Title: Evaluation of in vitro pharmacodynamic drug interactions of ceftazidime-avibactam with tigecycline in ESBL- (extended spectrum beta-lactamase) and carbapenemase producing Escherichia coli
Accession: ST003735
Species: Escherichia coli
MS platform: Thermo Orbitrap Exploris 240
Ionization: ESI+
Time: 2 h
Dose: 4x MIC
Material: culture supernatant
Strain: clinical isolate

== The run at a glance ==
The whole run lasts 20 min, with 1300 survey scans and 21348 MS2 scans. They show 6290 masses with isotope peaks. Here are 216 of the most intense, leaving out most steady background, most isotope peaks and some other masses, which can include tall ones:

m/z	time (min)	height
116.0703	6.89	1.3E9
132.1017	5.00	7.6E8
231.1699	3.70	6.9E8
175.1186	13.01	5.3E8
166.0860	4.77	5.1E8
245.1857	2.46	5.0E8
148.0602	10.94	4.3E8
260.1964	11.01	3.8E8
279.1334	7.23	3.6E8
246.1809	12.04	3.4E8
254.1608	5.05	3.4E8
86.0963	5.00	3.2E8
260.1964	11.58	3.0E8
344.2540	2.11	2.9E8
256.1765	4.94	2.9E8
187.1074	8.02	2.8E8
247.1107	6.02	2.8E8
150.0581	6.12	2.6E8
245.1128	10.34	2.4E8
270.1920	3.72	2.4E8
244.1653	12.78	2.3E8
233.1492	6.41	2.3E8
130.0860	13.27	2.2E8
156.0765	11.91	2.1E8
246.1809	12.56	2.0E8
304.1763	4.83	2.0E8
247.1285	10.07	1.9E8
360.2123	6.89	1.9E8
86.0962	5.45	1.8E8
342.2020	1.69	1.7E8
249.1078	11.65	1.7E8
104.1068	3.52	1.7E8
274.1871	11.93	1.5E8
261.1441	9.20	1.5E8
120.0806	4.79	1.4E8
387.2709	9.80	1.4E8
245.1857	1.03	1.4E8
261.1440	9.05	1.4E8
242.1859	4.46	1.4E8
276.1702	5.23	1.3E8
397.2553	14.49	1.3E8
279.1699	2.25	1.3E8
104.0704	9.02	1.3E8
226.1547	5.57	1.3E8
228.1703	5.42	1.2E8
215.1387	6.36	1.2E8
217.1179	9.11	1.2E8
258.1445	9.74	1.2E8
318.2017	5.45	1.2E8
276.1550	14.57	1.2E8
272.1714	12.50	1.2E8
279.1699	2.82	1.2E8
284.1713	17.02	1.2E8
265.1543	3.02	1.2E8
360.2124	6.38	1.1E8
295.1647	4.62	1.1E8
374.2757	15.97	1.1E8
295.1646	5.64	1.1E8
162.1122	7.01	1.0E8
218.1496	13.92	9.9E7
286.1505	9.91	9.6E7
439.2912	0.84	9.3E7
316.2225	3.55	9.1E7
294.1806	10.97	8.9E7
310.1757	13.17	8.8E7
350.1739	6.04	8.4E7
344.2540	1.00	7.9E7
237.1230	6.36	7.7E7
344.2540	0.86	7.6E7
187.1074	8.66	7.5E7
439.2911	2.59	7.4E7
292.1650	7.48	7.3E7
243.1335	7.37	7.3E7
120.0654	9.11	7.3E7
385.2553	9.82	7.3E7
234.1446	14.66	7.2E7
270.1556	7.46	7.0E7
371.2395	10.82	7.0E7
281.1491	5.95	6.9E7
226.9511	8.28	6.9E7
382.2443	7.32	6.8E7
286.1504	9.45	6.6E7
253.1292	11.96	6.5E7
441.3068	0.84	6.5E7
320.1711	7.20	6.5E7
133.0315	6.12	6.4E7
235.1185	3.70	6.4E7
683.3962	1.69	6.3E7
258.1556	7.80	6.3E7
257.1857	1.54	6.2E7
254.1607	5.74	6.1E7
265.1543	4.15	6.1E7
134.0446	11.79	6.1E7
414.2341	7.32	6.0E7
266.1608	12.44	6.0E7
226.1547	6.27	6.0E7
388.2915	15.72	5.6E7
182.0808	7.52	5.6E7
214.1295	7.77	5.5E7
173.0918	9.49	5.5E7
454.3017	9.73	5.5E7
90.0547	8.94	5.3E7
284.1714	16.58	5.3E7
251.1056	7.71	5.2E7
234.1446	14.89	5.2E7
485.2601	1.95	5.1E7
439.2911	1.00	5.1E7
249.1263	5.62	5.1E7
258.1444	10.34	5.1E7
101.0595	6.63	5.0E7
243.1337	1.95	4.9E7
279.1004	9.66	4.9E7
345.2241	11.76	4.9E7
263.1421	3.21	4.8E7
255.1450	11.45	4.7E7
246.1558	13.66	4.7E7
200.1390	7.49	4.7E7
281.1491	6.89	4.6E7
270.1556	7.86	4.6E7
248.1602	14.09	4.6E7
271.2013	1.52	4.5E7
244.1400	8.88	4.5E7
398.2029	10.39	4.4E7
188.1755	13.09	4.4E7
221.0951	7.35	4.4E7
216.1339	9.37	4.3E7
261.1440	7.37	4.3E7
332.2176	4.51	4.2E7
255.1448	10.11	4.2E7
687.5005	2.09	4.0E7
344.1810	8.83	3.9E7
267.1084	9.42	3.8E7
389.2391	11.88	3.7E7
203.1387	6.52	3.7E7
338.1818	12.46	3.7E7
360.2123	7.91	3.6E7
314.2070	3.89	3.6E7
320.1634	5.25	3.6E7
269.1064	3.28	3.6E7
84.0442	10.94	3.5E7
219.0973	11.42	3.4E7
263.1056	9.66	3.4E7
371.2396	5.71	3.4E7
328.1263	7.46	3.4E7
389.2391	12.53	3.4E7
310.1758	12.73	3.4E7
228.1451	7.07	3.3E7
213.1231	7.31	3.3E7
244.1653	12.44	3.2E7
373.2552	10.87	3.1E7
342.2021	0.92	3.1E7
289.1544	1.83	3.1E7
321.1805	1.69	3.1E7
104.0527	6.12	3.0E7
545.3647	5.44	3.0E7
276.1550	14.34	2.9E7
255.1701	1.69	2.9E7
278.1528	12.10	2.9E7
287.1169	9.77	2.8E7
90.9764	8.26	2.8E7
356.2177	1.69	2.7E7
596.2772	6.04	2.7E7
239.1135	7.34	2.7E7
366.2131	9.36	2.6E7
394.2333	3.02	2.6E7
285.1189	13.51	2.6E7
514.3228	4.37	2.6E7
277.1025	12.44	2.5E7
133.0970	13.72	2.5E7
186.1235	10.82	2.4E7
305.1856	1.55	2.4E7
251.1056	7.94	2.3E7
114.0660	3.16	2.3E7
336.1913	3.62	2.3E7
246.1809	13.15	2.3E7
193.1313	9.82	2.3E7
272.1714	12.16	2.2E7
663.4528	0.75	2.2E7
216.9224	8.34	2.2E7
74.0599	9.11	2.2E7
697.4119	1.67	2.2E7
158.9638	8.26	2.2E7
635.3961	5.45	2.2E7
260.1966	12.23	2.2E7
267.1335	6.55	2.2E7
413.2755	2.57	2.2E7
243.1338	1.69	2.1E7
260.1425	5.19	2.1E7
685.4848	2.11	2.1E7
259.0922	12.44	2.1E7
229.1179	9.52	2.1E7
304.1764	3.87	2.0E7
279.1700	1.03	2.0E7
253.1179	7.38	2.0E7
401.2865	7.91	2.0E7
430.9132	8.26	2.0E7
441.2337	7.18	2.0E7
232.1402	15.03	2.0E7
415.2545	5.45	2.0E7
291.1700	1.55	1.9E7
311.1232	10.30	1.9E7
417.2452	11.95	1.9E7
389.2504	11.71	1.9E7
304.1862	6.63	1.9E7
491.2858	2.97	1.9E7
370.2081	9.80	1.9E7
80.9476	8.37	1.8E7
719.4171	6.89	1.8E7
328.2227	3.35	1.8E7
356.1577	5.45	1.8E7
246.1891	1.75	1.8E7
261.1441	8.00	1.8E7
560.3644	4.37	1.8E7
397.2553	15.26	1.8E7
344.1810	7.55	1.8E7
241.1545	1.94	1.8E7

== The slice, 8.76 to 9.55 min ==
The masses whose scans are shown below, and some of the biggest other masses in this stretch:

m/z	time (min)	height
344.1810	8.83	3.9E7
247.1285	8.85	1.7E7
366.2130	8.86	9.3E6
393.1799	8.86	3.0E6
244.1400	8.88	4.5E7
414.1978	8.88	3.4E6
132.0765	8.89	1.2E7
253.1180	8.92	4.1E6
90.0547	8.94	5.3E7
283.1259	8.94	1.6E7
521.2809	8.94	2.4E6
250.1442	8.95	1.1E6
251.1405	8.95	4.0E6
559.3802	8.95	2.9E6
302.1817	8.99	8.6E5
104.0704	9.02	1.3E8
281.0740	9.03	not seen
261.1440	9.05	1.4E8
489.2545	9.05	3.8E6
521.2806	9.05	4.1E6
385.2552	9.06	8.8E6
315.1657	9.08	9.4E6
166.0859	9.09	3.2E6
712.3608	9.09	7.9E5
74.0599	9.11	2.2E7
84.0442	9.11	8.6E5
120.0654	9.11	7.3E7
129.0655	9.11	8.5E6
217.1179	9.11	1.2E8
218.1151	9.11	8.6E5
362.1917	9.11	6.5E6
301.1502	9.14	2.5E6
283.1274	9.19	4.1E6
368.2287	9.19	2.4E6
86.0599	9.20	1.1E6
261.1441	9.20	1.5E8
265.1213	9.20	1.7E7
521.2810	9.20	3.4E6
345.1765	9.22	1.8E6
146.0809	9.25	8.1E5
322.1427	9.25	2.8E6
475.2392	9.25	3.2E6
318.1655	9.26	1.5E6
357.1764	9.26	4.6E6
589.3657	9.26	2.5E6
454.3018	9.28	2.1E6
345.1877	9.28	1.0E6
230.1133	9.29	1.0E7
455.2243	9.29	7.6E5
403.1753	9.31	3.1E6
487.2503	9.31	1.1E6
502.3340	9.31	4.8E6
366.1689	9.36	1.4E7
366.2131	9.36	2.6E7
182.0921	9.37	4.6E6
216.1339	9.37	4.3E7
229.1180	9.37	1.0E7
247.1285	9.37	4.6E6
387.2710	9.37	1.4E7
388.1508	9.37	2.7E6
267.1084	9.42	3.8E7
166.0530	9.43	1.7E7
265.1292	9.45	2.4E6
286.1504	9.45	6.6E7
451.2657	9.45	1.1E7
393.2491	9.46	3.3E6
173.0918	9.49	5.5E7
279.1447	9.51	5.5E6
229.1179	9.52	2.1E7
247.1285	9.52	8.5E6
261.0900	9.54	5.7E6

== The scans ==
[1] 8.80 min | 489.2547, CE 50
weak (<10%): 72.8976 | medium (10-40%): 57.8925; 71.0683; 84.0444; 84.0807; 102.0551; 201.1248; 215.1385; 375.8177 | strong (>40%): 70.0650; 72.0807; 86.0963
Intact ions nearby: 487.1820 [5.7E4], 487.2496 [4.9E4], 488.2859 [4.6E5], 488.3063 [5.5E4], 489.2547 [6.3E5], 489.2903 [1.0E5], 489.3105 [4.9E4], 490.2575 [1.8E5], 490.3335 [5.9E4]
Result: C21H37N4O9+; most likely C21H36N4O9 as [M+H]+. No structure assigned.
Peak formulas, by exact mass: 70.0650 C4H8N+ | 72.0807 C4H10N+ | 84.0444 C4H6NO+ | 84.0807 C5H10N+ | 86.0963 C5H12N+ | 102.0551 C4H8NO2+ | 215.1385 C10H19N2O3+

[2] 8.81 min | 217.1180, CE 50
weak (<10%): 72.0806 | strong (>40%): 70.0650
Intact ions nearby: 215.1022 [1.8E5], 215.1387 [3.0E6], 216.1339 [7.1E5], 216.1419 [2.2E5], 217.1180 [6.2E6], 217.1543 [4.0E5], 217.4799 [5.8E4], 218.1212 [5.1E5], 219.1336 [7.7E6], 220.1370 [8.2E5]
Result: C9H17N2O4+; most likely C9H16N2O4 as [M+H]+. No structure assigned.
Candidates for C9H16N2O4 [M+H]+, with the chance of each: prolylthreonine, CC(O)C(NC(=O)C1CCCN1)C(=O)O (45%) | other (55%)
Peak formulas, by exact mass: 70.0650 C4H8N+ | 72.0806 C4H10N+

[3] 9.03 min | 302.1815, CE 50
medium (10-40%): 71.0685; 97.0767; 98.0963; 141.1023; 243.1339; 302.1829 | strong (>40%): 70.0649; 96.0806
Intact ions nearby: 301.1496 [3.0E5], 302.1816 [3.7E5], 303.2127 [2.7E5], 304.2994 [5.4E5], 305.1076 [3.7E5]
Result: C12H24N5O4+; most likely C12H23N5O4 as [M+H]+. No structure assigned.
Peak formulas, by exact mass: 70.0649 C4H8N+ | 96.0806 C6H10N+ | 97.0767 C5H9N2+ | 98.0963 C6H12N+ | 141.1023 C7H13N2O+ | 243.1339 C11H19N2O4+ (CH5N3 lost) | 302.1829 C12H24N5O4+ (precursor)

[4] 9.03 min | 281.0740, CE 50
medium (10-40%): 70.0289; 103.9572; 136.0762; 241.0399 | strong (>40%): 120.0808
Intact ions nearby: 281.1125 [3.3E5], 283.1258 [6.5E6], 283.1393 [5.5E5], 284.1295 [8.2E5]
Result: C10H14N2NaO6+; most likely C10H14N2O6 as [M+Na]+. No structure assigned. This ion alone may not settle the call.
Peak formulas, by exact mass: 70.0289 C3H4NO+ | 120.0808 C8H10N+ | 136.0762 C8H10NO+

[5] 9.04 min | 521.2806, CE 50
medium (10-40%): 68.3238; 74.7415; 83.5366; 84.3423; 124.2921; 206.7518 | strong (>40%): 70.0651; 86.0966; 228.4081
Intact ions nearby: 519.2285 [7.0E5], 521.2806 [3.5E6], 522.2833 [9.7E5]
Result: Best ion formula, uncertain: C22H41N4O10+. This ion alone may not settle the call. Some main peaks are unassigned, so the spectrum may be mixed.

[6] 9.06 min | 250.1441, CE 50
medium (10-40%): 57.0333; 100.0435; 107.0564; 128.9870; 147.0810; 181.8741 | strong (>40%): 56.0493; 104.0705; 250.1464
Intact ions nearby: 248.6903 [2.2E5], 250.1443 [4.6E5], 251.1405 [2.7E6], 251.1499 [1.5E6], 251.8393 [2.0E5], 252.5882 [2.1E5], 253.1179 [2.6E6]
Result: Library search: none. No confident formula. Low-mass fragments fit 104.0705 C4H10NO2+, 57.0333 C3H5O+, 56.0493 C3H6N+.

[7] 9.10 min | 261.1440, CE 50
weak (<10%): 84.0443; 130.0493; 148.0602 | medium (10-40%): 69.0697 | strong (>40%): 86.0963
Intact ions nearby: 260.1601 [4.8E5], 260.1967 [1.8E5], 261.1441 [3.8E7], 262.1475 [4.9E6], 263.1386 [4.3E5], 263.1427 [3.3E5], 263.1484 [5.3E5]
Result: Tentative: Leu-Glu (C11H20N2O5, [M+H]+), CC(C)CC(N)C(=O)NC(CCC(=O)O)C(=O)O, or a close isomer. Could also be Isoleucylglutamate (CCC(C)C(N)C(=O)NC(CCC(=O)O)C(=O)O).
Peak formulas, by exact mass: 69.0697 C5H9+ | 84.0443 C4H6NO+ | 86.0963 C5H12N+ | 130.0493 C5H8NO3+ | 148.0602 C5H10NO4+

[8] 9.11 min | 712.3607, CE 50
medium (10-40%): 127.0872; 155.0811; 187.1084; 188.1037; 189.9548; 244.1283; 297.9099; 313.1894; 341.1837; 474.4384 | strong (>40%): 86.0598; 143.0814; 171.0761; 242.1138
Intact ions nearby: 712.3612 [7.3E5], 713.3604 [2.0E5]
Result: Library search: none. No confident formula. Low-mass fragments fit 171.0761 C7H11N2O3+, 155.0811 C7H11N2O2+, 143.0814 C6H11N2O2+, 86.0598 C4H8NO+.

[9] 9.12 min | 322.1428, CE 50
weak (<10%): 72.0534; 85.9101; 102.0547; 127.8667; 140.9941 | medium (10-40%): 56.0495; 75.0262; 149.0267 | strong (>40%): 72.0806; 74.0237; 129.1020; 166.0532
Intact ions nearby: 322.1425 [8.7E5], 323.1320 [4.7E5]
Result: C12H24N3O5S+; most likely C12H23N3O5S as [M+H]+. No structure assigned.
Candidates for C12H23N3O5S [M+H]+, with the chance of each: CC(C)C(NC(=O)CN)C(=O)NC(CCS(C)=O)C(=O)O (in silico) (11%) | CC(C)C(N)C(=O)NCC(=O)NC(CCS(C)=O)C(=O)O (in silico) (3%) | other (86%)
Peak formulas, by exact mass: 56.0495 C3H6N+ | 72.0806 C4H10N+ | 74.0237 C2H4NO2+ | 102.0547 C4H8NO2+ | 129.1020 C6H13N2O+ | 149.0267 C5H9O3S+ | 166.0532 C5H12NO3S+

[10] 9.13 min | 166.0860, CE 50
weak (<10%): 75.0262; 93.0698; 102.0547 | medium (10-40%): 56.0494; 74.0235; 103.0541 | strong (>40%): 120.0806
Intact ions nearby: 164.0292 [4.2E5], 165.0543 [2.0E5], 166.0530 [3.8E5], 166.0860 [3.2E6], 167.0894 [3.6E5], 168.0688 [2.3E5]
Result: Ion formula C9H12NO2+; adduct and structure open.
Peak formulas, by exact mass: 56.0494 C3H6N+ | 74.0235 C2H4NO2+ (C7H8 lost) | 102.0547 C4H8NO2+ (C5H4 lost) | 103.0541 C8H7+ (CH5NO2 lost) | 120.0806 C8H10N+ (CH2O2 lost)

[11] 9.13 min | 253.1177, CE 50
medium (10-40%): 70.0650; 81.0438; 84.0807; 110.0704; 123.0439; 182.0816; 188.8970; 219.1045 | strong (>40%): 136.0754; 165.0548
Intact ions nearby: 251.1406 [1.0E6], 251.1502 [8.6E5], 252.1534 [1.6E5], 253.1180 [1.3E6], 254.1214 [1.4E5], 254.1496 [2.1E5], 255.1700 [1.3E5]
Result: C12H17N2O4+; most likely C12H16N2O4 as [M+H]+. No structure assigned. Likely class: Carboxylic acids and derivatives.
Candidates for C12H16N2O4 [M+H]+, with the chance of each: CC(N)C(=O)NC(Cc1ccc(O)cc1)C(=O)O (48%) | H-Beta-Ala-Tyr-OH, NCCC(=O)NC(Cc1ccc(O)cc1)C(=O)O (5%) | other (47%)
Peak formulas, by exact mass: 70.0650 C4H8N+ | 81.0438 C4H5N2+ | 84.0807 C5H10N+ | 123.0439 C7H7O2+ | 136.0754 C8H10NO+ | 165.0548 C9H9O3+ (C3H8N2O lost) | 182.0816 C9H12NO3+ (C3H5NO lost)

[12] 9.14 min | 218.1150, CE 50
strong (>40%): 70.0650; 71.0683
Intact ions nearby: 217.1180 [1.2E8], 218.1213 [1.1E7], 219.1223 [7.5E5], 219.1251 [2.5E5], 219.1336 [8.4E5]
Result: Best ion formula, uncertain: C11H17NNaO2+. This ion alone may not settle the call. The spectrum may be mixed.
Peak formulas, by exact mass: 70.0650 C4H8N+

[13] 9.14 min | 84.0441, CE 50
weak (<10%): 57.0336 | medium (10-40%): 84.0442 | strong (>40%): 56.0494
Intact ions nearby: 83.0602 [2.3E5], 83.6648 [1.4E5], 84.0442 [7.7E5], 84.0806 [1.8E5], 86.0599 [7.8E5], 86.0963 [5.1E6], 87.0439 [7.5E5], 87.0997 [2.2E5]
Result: C4H6NO+; most likely C4H5NO as [M+H]+. No structure assigned. A better scan would help confirm this.
Peak formulas, by exact mass: 56.0494 C3H6N+ (CO lost) | 57.0336 C3H5O+ (HCN lost) | 84.0442 C4H6NO+ (precursor)

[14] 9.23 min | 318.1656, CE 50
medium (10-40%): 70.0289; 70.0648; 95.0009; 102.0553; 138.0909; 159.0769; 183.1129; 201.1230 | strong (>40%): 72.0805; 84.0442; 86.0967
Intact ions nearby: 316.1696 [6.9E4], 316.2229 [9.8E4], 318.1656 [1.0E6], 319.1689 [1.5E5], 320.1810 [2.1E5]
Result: C13H24N3O6+; most likely C13H23N3O6 as [M+H]+. No structure assigned.
Candidates for C13H23N3O6 [M+H]+, with the chance of each: Glu-Val-Ala, CC(NC(=O)C(NC(=O)C(N)CCC(=O)O)C(C)C)C(=O)O (22%) | other (78%)
Peak formulas, by exact mass: 70.0289 C3H4NO+ | 70.0648 C4H8N+ | 72.0805 C4H10N+ | 84.0442 C4H6NO+ | 86.0967 C5H12N+ | 95.0009 C4HNO2+• | 102.0553 C4H8NO2+ | 138.0909 C8H12NO+ | 159.0769 C6H11N2O3+ | 183.1129 C9H15N2O2+ | 201.1230 C9H17N2O3+

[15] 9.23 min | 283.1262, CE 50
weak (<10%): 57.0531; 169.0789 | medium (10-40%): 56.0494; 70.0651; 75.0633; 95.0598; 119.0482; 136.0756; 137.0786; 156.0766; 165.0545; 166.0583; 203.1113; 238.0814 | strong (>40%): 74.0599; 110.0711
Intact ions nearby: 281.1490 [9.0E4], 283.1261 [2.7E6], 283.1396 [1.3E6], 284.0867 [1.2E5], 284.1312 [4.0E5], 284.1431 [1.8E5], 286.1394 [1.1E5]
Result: Ion formula C11H20N2NaO5+; adduct and structure open. This ion alone may not settle the call.
Peak formulas, by exact mass: 56.0494 C3H6N+ | 70.0651 C4H8N+ | 74.0599 C3H8NO+ | 95.0598 C5H7N2+ | 119.0482 C8H7O+ | 136.0756 C8H10NO+ | 165.0545 C9H9O3+

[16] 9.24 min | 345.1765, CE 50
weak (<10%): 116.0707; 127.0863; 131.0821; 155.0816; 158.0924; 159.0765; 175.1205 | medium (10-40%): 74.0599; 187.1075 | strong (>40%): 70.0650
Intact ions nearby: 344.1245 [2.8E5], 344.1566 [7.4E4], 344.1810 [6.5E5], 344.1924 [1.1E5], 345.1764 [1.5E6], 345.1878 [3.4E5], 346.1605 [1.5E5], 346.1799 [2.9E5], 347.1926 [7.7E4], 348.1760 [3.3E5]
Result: C14H25N4O6+; most likely C14H24N4O6 as [M+H]+. No structure assigned.
Candidates for C14H24N4O6 [M+H]+, with the chance of each: CC(NC(=O)C1CCCN1C(=O)CNC(=O)C(N)C(C)O)C(=O)O (in silico) (18%) | other (82%)
Peak formulas, by exact mass: 70.0650 C4H8N+ | 74.0599 C3H8NO+ | 116.0707 C5H10NO2+ | 127.0863 C6H11N2O+ | 155.0816 C7H11N2O2+ | 158.0924 C6H12N3O2+ | 187.1075 C8H15N2O3+

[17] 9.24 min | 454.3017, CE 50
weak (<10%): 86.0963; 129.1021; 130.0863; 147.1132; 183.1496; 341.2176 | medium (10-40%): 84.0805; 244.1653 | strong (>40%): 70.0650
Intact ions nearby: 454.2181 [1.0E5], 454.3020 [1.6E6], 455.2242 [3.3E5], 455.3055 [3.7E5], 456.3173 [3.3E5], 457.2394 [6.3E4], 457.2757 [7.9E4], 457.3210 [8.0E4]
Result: C22H40N5O5+; most likely C22H39N5O5 as [M+H]+. No structure assigned.
Candidates for C22H39N5O5 [M+H]+, with the chance of each: CCC(C)C(N)C(=O)N1CCCC1C(=O)N1CCCC1C(=O)NC(CCCCN)C(=O)O (in silico) (20%) | other (80%)
Peak formulas, by exact mass: 70.0650 C4H8N+ | 84.0805 C5H10N+ | 86.0963 C5H12N+ | 129.1021 C6H13N2O+ | 130.0863 C6H12NO2+ | 147.1132 C6H15N2O2+ | 183.1496 C10H19N2O+ | 244.1653 C11H22N3O3+

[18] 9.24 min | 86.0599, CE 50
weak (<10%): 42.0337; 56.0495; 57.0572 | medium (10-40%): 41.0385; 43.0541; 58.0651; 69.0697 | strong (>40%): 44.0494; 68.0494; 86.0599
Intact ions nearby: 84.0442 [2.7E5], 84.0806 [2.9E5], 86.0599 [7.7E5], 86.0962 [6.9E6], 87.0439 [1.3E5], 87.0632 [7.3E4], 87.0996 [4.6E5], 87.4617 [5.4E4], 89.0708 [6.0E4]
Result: C4H8NO+; most likely C4H7NO as [M+H]+. No structure assigned.
Candidates for C4H7NO [M+H]+, with the chance of each: pyrrolidin-3-one, O=C1CCNC1 (10%) | 2-methylazetidin-3-one, CC1NCC1=O (3%) | other (87%)
Peak formulas, by exact mass: 41.0385 C3H5+ (CH3NO lost) | 42.0337 C2H4N+ (C2H4O lost) | 43.0541 C3H7+ (HNCO lost) | 44.0494 C2H6N+ (C2H2O lost) | 58.0651 C3H8N+ (CO lost) | 68.0494 C4H6N+ (H2O lost) | 86.0599 C4H8NO+ (precursor)

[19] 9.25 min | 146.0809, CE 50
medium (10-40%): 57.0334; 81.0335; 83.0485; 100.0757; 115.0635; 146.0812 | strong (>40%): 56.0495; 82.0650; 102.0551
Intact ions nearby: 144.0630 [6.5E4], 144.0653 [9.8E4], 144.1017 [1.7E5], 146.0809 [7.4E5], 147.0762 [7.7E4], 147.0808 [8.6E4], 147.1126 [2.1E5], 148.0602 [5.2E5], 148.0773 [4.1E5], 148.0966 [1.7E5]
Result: C6H12NO3+; most likely C6H11NO3 as [M+H]+. No structure assigned.
Peak formulas, by exact mass: 56.0495 C3H6N+ (C3H6O3 lost) | 57.0334 C3H5O+ (C3H7NO2 lost) | 81.0335 C5H5O+ | 82.0650 C5H8N+ (CH2O2 + H2O lost) | 83.0485 C5H7O+ (CH5NO2 lost) | 100.0757 C5H10NO+ (CH2O2 lost) | 102.0551 C4H8NO2+ (C2H4O lost) | 146.0812 C6H12NO3+ (precursor)

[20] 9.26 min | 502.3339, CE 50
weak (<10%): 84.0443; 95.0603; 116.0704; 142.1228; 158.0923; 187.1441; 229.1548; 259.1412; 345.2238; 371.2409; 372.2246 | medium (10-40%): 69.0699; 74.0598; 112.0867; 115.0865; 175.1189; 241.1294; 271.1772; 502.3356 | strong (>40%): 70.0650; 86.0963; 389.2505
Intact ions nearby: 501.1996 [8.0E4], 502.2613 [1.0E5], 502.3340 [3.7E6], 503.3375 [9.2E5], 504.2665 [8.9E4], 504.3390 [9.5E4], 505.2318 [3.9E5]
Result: C22H44N7O6+; most likely C22H43N7O6 as [M+H]+. No structure assigned.
Peak formulas, by exact mass: 69.0699 C5H9+ | 70.0650 C4H8N+ | 74.0598 C3H8NO+ | 84.0443 C4H6NO+ | 86.0963 C5H12N+ | 95.0603 C5H7N2+ | 112.0867 C5H10N3+ | 115.0865 C5H11N2O+ | 116.0704 C5H10NO2+ | 142.1228 C8H16NO+ | 158.0923 C6H12N3O2+ | 175.1189 C6H15N4O2+ | 187.1441 C9H19N2O2+ | 229.1548 C11H21N2O3+ | 241.1294 C10H17N4O3+ | 345.2238 C14H29N6O4+ | 372.2246 C16H30N5O5+ | 389.2505 C16H33N6O5+ | 502.3356 C22H44N7O6+ (precursor)

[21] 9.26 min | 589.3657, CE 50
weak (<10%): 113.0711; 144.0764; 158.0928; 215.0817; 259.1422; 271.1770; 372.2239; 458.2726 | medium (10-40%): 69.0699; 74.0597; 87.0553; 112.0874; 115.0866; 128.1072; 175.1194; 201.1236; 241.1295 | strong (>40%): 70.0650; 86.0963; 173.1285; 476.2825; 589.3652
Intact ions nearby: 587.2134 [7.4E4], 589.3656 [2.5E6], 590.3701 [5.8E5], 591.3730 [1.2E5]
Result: C25H49N8O8+; most likely C25H48N8O8 as [M+H]+. No structure assigned.
Peak formulas, by exact mass: 69.0699 C5H9+ | 70.0650 C4H8N+ | 74.0597 C3H8NO+ | 86.0963 C5H12N+ | 87.0553 C3H7N2O+ | 112.0874 C5H10N3+ | 113.0711 C5H9N2O+ | 115.0866 C5H11N2O+ | 128.1072 C7H14NO+ | 144.0764 C5H10N3O2+ | 158.0928 C6H12N3O2+ | 173.1285 C8H17N2O2+ | 175.1194 C6H15N4O2+ | 201.1236 C9H17N2O3+ | 215.0817 C12H11N2O2+ | 241.1295 C10H17N4O3+ | 271.1770 C12H23N4O3+ | 372.2239 C16H30N5O5+ | 458.2726 C19H36N7O6+ | 476.2825 C19H38N7O7+ | 589.3652 C25H49N8O8+ (precursor)

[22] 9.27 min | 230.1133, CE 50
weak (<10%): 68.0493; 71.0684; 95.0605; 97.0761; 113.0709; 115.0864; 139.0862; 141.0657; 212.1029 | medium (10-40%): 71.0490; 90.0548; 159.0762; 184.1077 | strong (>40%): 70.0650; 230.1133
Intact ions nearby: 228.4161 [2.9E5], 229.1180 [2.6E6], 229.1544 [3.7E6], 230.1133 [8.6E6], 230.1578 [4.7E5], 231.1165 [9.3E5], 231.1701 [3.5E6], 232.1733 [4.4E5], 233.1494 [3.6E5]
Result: Ion formula C9H16N3O4+; adduct and structure open.
Peak formulas, by exact mass: 70.0650 C4H8N+ | 71.0490 C4H7O+ | 90.0548 C3H8NO2+ | 95.0605 C5H7N2+ | 113.0709 C5H9N2O+ | 115.0864 C5H11N2O+ | 139.0862 C7H11N2O+ (C2H5NO3 lost) | 141.0657 C6H9N2O2+ (C3H7NO2 lost) | 159.0762 C6H11N2O3+ (C3H5NO lost) | 184.1077 C8H14N3O2+ (CH2O2 lost) | 212.1029 C9H14N3O3+ (H2O lost) | 230.1133 C9H16N3O4+ (precursor)

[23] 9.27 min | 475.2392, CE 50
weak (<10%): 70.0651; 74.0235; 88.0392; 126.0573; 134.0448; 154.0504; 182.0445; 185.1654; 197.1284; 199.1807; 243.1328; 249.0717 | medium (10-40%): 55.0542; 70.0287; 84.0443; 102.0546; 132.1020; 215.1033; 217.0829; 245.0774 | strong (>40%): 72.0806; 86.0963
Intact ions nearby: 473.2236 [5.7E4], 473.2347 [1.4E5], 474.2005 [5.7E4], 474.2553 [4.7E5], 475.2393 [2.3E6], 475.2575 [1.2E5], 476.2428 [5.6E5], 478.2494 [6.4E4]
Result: C20H35N4O9+; most likely C20H34N4O9 as [M+H]+. No structure assigned.
Peak formulas, by exact mass: 55.0542 C4H7+ | 70.0287 C3H4NO+ | 70.0651 C4H8N+ | 72.0806 C4H10N+ | 74.0235 C2H4NO2+ | 84.0443 C4H6NO+ | 86.0963 C5H12N+ | 88.0392 C3H6NO2+ | 102.0546 C4H8NO2+ | 132.1020 C6H14NO2+ | 134.0448 C4H8NO4+ | 154.0504 C7H8NO3+ | 182.0445 C8H8NO4+ | 197.1284 C10H17N2O2+ | 199.1807 C11H23N2O+ | 215.1033 C9H15N2O4+ | 243.1328 C11H19N2O4+ | 245.0774 C9H13N2O6+ | 249.0717 C8H13N2O7+

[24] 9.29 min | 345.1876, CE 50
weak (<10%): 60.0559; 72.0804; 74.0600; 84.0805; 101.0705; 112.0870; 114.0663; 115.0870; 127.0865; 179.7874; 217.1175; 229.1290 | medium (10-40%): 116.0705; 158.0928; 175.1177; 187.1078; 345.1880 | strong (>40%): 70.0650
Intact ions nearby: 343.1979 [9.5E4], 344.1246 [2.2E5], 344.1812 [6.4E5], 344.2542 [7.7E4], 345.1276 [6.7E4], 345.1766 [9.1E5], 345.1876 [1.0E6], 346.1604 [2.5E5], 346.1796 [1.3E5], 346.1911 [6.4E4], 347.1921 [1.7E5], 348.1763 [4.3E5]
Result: C13H25N6O5+; most likely C13H24N6O5 as [M+H]+. No structure assigned.
Peak formulas, by exact mass: 70.0650 C4H8N+ | 72.0804 C4H10N+ | 74.0600 C3H8NO+ | 84.0805 C5H10N+ | 101.0705 C4H9N2O+ | 112.0870 C5H10N3+ | 114.0663 C4H8N3O+ | 115.0870 C5H11N2O+ | 116.0705 C5H10NO2+ | 127.0865 C6H11N2O+ | 158.0928 C6H12N3O2+ | 187.1078 C8H15N2O3+ | 217.1175 C9H17N2O4+ | 229.1290 C9H17N4O3+ | 345.1880 C13H25N6O5+ (precursor)

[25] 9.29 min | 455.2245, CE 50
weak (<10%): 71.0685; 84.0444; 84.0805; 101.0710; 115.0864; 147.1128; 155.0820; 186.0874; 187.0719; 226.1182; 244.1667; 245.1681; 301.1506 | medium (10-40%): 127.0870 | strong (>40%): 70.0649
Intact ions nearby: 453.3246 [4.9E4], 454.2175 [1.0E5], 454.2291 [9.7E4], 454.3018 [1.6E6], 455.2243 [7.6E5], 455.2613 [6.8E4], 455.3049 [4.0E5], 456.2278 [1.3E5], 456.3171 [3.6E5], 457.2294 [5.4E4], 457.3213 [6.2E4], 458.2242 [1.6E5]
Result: C19H31N6O7+; most likely C19H30N6O7 as [M+H]+. No structure assigned.
Candidates for C19H30N6O7 [M+H]+, with the chance of each: NC(=O)CCC(NC(=O)C1CCCN1C(=O)CNC(=O)C1CCCN1)C(=O)NCC(=O)O (12%) | NCC(=O)N1CCCC1C(=O)N1CCCC1C(=O)NC(CCC(N)=O)C(=O)NCC(=O)O (in silico) (9%) | other (79%)
Peak formulas, by exact mass: 70.0649 C4H8N+ | 84.0444 C4H6NO+ | 84.0805 C5H10N+ | 101.0710 C4H9N2O+ | 127.0870 C6H11N2O+ | 147.1128 C6H15N2O2+ | 155.0820 C7H11N2O2+ | 226.1182 C10H16N3O3+ | 301.1506 C12H21N4O5+

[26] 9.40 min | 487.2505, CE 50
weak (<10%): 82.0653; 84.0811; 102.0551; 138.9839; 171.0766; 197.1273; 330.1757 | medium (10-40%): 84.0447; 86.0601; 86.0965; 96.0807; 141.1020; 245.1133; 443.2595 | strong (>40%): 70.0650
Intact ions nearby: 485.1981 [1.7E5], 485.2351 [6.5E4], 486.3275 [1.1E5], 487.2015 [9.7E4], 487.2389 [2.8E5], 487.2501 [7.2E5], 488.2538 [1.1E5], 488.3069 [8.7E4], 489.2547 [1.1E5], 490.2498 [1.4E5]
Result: C20H35N6O8+; most likely C10H17N3O4 as [2M+H]+. No structure assigned. This ion alone may not settle the call.
Peak formulas, by exact mass: 70.0650 C4H8N+ | 82.0653 C5H8N+ | 84.0447 C4H6NO+ | 84.0811 C5H10N+ | 86.0601 C4H8NO+ | 86.0965 C5H12N+ | 96.0807 C6H10N+ | 102.0551 C4H8NO2+ | 141.1020 C7H13N2O+ | 171.0766 C7H11N2O3+ | 443.2595 C19H35N6O6+ (CO2 lost)

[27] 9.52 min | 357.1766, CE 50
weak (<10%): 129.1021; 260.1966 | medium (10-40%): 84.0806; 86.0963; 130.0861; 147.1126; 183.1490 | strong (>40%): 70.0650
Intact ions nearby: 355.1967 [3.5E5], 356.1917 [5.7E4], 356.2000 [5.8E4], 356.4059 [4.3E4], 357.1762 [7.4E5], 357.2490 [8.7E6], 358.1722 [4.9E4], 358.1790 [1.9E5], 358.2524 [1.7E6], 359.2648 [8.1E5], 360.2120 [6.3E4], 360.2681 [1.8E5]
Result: C15H25N4O6+; most likely C15H24N4O6 as [M+H]+. No structure assigned.
Candidates for C15H24N4O6 [M+H]+, with the chance of each: CC(NC(=O)C1CCCN1C(=O)CNC(=O)C1CC(O)CN1)C(=O)O (in silico) (18%) | other (82%)
Peak formulas, by exact mass: 70.0650 C4H8N+ | 84.0806 C5H10N+ | 86.0963 C5H12N+ | 129.1021 C6H13N2O+ | 130.0861 C6H12NO2+ | 147.1126 C6H15N2O2+ | 183.1490 C10H19N2O+

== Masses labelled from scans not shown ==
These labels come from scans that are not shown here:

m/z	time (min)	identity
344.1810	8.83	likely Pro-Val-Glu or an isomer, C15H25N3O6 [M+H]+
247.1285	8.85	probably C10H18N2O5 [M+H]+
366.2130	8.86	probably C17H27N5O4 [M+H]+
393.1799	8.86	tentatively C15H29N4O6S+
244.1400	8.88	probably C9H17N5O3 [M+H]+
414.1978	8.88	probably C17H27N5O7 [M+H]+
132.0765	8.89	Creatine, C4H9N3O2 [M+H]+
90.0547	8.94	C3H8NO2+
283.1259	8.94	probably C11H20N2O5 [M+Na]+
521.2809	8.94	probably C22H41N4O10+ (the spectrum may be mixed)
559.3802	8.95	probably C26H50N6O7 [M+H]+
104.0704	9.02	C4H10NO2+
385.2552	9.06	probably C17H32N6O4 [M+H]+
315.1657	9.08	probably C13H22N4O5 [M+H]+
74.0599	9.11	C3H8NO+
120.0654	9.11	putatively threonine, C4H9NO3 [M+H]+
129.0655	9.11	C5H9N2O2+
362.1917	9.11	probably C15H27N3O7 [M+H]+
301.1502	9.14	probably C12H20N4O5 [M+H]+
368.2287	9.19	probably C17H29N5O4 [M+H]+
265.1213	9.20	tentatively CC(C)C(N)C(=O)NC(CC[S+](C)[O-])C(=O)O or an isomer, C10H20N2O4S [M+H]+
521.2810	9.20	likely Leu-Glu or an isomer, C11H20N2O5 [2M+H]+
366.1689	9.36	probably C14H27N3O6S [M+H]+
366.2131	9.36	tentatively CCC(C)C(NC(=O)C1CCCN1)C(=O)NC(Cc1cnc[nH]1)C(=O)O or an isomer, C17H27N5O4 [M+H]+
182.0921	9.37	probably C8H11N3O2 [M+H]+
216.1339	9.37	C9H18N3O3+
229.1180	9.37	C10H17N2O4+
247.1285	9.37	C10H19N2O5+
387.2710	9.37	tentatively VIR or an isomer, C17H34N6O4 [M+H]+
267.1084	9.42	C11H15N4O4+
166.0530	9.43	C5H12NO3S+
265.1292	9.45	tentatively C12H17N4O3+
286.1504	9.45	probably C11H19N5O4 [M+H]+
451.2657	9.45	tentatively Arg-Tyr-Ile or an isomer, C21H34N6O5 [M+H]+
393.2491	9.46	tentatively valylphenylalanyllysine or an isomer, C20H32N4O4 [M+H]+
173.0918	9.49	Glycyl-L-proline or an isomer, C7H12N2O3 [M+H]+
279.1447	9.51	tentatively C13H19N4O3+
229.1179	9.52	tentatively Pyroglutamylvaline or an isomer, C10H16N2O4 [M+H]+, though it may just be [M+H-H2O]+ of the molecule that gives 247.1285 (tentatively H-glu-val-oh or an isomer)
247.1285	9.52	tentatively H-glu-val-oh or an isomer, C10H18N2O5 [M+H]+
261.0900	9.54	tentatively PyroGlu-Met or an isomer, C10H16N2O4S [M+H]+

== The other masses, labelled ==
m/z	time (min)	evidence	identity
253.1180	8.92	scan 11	probably C12H16N2O4 [M+H]+
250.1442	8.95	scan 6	unknown
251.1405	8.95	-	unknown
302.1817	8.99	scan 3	probably C12H23N5O4 [M+H]+
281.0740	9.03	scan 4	probably C10H14N2O6 [M+Na]+ (not in the survey scan, so doubtful)
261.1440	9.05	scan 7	tentatively Leu-Glu or an isomer, C11H20N2O5 [M+H]+
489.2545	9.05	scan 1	probably C21H36N4O9 [M+H]+
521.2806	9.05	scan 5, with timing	probably [2M+H]+ of the molecule that gives 261.1440 (tentatively Leu-Glu or an isomer)
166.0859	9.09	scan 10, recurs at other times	C9H12NO2+ (perhaps background, or a peak's tail)
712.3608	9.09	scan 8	unknown
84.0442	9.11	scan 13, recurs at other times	probably C4H5NO [M+H]+ (perhaps background, or a peak's tail)
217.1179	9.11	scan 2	probably C9H16N2O4 [M+H]+
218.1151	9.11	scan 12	tentatively C11H17NNaO2+ (the spectrum may be mixed)
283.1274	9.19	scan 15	probably C11H20N2NaO5+
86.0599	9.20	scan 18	probably C4H7NO [M+H]+
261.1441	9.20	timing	probably [M+H]+ of the molecule that gives 521.2810 (likely Leu-Glu or an isomer)
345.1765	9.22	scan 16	probably C14H24N4O6 [M+H]+
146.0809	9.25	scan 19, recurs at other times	probably C6H11NO3 [M+H]+ (perhaps background, or a peak's tail)
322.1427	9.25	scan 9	probably C12H23N3O5S [M+H]+
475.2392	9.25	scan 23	probably C20H34N4O9 [M+H]+
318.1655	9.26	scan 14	probably C13H23N3O6 [M+H]+
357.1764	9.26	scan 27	probably C15H24N4O6 [M+H]+
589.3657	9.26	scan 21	probably C25H48N8O8 [M+H]+
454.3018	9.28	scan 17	probably C22H39N5O5 [M+H]+
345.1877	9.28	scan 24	probably C13H24N6O5 [M+H]+
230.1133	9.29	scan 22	C9H16N3O4+
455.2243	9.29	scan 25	probably C19H30N6O7 [M+H]+
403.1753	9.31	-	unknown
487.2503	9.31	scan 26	probably C10H17N3O4 [2M+H]+
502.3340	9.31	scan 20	probably C22H43N7O6 [M+H]+
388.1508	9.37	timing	probably [M+Na]+ of the molecule that gives 366.1689 (C14H27N3O6S)

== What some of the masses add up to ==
- At 9.05 min, 2 masses probably come from one molecule, tentatively Leu-Glu or an isomer (C11H20N2O5): 261.1440 [M+H]+ and 521.2806 [2M+H]+.
- At 9.20 min, 2 masses probably come from one molecule, likely Leu-Glu or an isomer (C11H20N2O5): 521.2810 [2M+H]+ and 261.1441 [M+H]+.
- At 9.36 min, 2 masses probably come from one molecule, C14H27N3O6S: 366.1689 [M+H]+ and 388.1508 [M+Na]+.